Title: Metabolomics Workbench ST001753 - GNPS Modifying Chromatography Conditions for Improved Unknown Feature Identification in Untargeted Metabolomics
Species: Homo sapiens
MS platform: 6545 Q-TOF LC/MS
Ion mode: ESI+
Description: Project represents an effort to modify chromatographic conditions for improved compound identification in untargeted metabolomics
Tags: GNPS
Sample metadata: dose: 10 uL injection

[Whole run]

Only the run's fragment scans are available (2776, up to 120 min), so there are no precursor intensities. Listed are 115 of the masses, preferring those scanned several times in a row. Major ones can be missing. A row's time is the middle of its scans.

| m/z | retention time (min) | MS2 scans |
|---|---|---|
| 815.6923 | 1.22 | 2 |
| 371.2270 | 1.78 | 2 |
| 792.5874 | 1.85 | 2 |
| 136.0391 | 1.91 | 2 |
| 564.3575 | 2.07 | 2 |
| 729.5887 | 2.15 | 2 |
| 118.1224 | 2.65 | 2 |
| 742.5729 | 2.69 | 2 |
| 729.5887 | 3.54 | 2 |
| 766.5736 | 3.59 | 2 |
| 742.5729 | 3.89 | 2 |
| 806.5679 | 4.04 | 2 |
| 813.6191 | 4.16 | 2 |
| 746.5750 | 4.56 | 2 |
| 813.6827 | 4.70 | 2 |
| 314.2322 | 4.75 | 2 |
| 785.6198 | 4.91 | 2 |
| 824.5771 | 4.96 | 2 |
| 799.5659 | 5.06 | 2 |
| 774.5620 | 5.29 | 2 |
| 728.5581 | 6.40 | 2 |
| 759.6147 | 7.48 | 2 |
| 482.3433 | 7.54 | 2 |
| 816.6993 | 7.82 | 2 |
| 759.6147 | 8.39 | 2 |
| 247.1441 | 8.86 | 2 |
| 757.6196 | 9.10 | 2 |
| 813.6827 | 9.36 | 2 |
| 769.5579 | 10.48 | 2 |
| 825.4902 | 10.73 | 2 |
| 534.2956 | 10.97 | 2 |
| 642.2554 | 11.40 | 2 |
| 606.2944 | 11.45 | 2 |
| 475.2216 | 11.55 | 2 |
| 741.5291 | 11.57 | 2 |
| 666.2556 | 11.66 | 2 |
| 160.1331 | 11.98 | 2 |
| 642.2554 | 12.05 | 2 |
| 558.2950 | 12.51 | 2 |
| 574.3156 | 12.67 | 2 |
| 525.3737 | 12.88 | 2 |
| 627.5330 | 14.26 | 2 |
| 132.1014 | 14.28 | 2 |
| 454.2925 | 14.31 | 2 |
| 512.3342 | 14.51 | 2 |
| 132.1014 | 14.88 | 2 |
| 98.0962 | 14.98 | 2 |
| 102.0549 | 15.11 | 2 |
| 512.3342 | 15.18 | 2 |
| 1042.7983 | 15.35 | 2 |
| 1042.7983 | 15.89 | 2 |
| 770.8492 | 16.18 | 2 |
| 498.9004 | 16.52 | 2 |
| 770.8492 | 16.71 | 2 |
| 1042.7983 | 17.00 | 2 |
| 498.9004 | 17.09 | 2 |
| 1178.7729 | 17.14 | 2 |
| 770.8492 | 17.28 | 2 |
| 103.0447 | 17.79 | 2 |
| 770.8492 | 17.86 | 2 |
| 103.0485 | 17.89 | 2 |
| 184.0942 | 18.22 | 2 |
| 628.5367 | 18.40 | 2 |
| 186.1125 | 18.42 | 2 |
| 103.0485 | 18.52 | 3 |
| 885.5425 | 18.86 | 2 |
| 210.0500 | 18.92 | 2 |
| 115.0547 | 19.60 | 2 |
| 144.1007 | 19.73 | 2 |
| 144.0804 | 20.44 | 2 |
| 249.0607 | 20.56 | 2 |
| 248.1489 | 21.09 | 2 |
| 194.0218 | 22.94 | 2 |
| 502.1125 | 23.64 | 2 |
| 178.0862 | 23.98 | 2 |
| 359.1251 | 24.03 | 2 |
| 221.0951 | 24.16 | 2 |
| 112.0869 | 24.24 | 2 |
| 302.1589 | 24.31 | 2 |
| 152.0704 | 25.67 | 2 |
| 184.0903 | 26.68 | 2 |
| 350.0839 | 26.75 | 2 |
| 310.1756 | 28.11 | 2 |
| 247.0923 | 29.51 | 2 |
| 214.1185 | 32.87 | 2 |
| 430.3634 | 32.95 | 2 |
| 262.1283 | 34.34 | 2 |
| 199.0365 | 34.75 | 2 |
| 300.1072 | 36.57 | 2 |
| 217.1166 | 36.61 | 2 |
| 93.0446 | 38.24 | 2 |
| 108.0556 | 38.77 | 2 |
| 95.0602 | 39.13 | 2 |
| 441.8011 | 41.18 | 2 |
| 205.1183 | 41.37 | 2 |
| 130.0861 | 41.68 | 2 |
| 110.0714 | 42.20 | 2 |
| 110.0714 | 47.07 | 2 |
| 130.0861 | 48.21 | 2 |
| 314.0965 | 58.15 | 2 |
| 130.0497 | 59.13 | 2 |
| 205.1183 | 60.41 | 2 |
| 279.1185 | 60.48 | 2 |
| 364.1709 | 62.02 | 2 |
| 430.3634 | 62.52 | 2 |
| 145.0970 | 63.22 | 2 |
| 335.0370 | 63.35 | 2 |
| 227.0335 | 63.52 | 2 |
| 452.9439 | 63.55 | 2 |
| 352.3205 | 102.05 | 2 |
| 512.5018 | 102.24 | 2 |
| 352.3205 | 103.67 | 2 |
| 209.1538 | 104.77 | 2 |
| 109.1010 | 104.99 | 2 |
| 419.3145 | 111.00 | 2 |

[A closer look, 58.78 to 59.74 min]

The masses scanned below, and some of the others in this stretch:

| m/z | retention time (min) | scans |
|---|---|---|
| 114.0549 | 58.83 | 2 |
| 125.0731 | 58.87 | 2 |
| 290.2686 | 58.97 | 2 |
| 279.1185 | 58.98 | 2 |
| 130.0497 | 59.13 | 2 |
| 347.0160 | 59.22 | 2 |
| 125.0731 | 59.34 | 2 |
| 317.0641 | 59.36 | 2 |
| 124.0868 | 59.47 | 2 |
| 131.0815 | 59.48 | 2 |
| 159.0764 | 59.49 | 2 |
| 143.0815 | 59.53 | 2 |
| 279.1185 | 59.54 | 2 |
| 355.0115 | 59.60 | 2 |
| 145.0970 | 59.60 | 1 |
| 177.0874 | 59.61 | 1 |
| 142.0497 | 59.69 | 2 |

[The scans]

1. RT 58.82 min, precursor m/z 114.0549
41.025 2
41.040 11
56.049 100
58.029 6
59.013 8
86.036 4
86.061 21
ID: Ion formula C5H8NO2+; adduct and structure open. May be an in-source fragment. (p = 0.93)

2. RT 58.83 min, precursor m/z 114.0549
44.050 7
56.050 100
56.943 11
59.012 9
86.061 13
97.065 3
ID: Ion formula C5H8NO2+; adduct and structure open. May be an in-source fragment. (p = 0.96)

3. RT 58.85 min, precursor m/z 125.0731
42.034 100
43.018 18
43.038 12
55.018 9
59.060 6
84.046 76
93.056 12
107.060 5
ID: Fragments with one fitting formula: 55.018 C3H3O+.

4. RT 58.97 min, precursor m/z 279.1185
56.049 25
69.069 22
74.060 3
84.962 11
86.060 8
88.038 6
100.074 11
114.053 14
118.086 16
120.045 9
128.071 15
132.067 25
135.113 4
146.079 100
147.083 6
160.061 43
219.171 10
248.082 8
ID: Fragments with one fitting formula: 128.071 C6H10NO2+, 118.086 C5H12NO2+, 86.060 C4H8NO+, 69.069 C5H9+, 56.049 C3H6N+.

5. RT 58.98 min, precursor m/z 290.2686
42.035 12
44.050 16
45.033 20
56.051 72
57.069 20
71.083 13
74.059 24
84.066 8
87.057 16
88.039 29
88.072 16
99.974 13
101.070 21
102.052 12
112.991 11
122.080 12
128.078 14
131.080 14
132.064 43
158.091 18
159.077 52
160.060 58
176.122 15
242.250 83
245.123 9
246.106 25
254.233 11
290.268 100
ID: Ion formula probably C16H36NO3+. A better scan would help confirm this. Some main peaks are unassigned, so the spectrum may be mixed.

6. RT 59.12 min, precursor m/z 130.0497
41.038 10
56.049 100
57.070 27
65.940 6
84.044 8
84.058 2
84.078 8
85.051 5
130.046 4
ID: Ion formula C5H8NO3+; adduct and structure open. (p = 1.00). Class: Carboxylic acids and derivatives.
Structure candidates for C5H7NO3 [M+H]+, most likely first: Pyroglutamic acid, O=C1CCC(C(=O)O)N1 (0.24) | 1-formylazetidine-2-carboxylic acid, O=CN1CCC1C(=O)O (0.11) | other (0.65)

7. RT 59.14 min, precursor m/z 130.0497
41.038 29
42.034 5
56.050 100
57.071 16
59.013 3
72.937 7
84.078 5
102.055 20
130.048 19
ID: Ion formula C5H8NO3+; adduct and structure open. (p = 1.00).
Structure candidates for C5H7NO3 [M+H]+, most likely first: Pyroglutamic acid, O=C1CCC(C(=O)O)N1 (0.24) | 1-formylazetidine-2-carboxylic acid, O=CN1CCC1C(=O)O (0.11) | other (0.65)

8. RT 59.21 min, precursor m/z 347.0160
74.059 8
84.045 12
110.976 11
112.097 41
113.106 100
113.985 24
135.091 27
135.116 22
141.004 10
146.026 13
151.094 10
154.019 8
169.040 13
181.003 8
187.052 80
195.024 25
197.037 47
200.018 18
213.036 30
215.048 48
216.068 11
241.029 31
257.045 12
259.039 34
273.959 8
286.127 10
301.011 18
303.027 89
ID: Ion formula probably C12H7ClF3N4O3+. A better scan would help confirm this.

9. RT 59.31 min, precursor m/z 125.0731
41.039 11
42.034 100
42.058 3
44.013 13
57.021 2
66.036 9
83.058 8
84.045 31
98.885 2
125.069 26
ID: Fragments with one fitting formula: 42.034 C2H4N+, 41.039 C3H5+.

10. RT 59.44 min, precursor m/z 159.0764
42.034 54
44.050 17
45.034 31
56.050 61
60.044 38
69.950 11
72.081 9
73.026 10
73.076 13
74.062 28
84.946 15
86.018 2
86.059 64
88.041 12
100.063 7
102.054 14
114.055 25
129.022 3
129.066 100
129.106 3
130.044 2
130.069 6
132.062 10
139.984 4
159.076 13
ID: Ion C6H11N2O3+, likely [M+H]+ of C6H10N2O3; structure open. (p = 0.85)

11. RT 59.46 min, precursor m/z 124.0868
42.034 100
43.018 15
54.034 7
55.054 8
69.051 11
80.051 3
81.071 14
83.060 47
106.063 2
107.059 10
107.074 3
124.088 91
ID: Peaks explained: 107.059 C6H7N2+, 83.060 C4H7N2+, 55.054 C4H7+, 42.034 C2H4N+. Ion formula C6H10N3+; adduct and structure open. (p = 1.00)

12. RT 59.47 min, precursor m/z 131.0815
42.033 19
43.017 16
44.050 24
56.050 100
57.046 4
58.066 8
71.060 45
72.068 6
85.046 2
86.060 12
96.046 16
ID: Ion C5H11N2O2+, likely [M+H]+ of C5H10N2O2; structure open. (p = 0.79)

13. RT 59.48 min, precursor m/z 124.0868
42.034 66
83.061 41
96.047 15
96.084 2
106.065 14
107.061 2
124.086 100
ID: Ion formula C6H10N3+; adduct and structure open. (p = 1.00)

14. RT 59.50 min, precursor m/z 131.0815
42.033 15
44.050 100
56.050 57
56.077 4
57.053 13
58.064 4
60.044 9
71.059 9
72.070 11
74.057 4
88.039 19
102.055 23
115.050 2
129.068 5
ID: Ion C5H11N2O2+, likely [M+H]+ of C5H10N2O2; structure open. A better scan would help confirm this. (p = 0.73)

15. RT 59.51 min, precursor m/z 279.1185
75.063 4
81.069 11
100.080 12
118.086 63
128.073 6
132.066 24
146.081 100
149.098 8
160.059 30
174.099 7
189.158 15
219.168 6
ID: Fragments: 160.059 C6H10NO4+, 146.081 C6H12NO3+, 132.066 C5H10NO3+, 118.086 C5H12NO2+. Likely Hydroxyethylethylenediaminetriacetic acid, O=C(O)CN(CCO)CCN(CC(=O)O)CC(=O)O (C10H18N2O7, [M+H]+). (p = 0.78).
Structure candidates for C10H18N2O7 [M+H]+, most likely first: Hydroxyethylethylenediaminetriacetic acid, O=C(O)CN(CCO)CCN(CC(=O)O)CC(=O)O (0.78) | other (0.22)

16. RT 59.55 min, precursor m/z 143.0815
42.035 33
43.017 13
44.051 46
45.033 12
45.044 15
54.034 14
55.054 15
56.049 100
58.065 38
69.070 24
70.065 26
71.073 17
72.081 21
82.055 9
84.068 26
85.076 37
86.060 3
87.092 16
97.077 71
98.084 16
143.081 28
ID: Ion C6H11N2O2+, likely [M+H]+ of C6H10N2O2; structure open. (p = 0.72)

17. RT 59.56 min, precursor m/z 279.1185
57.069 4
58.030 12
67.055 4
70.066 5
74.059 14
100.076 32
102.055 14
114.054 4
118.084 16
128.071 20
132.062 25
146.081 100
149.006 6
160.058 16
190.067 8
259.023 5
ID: Ranked ion formulas (unconfirmed): C10H19N2O7+, score 0.29. Fragments with one fitting formula: 146.081 C6H12NO3+, 128.071 C6H10NO2+, 102.055 C4H8NO2+, 100.076 C5H10NO+, 74.059 C3H8NO+.

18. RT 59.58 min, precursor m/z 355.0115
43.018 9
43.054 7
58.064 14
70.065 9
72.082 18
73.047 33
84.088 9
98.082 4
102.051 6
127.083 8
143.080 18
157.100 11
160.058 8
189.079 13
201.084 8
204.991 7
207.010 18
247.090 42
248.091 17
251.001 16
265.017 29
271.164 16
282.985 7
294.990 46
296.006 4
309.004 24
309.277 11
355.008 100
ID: Losses from the precursor: C2H4O2 to 294.990. Fragments with one fitting formula: 70.065 C4H8N+, 43.054 C3H7+, 43.018 C2H3O+. Possible markers: 70.065 (proline immonium).

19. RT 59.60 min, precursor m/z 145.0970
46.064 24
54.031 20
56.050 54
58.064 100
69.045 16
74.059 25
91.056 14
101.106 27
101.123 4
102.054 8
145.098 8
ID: Ion C6H13N2O2+, likely [M+H]+ of C6H12N2O2; structure open. (p = 0.90).
Structure candidates for C6H12N2O2 [M+H]+, most likely first: 4-methylpiperazine-1-carboxylic acid, CN1CCN(C(=O)O)CC1 (0.27) | other (0.73)

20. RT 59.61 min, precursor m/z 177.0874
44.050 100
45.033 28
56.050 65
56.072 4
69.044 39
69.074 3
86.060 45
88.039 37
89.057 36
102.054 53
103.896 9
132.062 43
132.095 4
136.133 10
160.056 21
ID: Ion C6H13N2O4+, likely [M+H]+ of C6H12N2O4; structure open. (p = 0.74).
Structure candidates for C6H12N2O4 [M+H]+, most likely first: 2-[2-aminoethyl(carboxymethyl)amino]acetic acid, NCCN(CC(=O)O)CC(=O)O (0.15) | Ethylenediaminediacetic acid, O=C(O)CNCCNCC(=O)O (0.05) | other (0.80)

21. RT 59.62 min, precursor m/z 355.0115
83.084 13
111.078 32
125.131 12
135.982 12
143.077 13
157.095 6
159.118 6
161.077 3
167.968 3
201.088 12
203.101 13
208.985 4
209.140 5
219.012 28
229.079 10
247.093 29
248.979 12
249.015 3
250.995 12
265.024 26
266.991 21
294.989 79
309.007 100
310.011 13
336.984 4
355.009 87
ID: Ion formula probably C14H16BrN2O2S+. A better scan would help confirm this.

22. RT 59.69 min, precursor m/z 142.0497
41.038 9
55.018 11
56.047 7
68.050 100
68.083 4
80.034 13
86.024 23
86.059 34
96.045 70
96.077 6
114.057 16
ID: Ion C6H8NO3+, likely [M+H]+ of C6H7NO3; structure open. A better scan would help confirm this. (p = 0.82)

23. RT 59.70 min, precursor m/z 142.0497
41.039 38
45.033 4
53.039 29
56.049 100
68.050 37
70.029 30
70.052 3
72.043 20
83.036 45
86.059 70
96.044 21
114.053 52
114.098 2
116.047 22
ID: Ion C6H8NO3+, likely [M+H]+ of C6H7NO3; structure open. (p = 0.84)

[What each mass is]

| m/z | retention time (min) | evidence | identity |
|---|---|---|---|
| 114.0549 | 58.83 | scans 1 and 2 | probably C5H8NO2+ |
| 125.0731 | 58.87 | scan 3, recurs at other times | unknown (perhaps background, or a peak's tail) |
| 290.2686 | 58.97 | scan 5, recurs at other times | tentatively C16H36NO3+ (the spectrum may be mixed) (perhaps background, or a peak's tail) |
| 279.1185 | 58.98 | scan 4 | unknown |
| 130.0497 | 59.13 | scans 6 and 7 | C5H8NO3+ |
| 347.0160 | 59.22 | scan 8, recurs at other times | tentatively C12H7ClF3N4O3+ (perhaps background, or a peak's tail) |
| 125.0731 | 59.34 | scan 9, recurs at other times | unknown (perhaps background, or a peak's tail) |
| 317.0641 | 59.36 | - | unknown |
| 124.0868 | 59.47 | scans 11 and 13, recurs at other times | C6H10N3+ (perhaps background, or a peak's tail) |
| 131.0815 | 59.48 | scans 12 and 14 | probably C5H10N2O2 [M+H]+ |
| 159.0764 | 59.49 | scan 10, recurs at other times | probably C6H10N2O3 [M+H]+ (perhaps background, or a peak's tail) |
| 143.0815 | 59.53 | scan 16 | probably C6H10N2O2 [M+H]+ |
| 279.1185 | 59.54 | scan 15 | likely Hydroxyethylethylenediaminetriacetic acid, C10H18N2O7 [M+H]+, usually a lab contaminant |
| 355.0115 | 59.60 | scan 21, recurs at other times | tentatively C14H16BrN2O2S+ (perhaps background, or a peak's tail) |
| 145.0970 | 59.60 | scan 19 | probably C6H12N2O2 [M+H]+ |
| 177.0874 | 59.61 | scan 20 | probably C6H12N2O4 [M+H]+ |
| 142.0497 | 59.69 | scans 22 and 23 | probably C6H7NO3 [M+H]+ |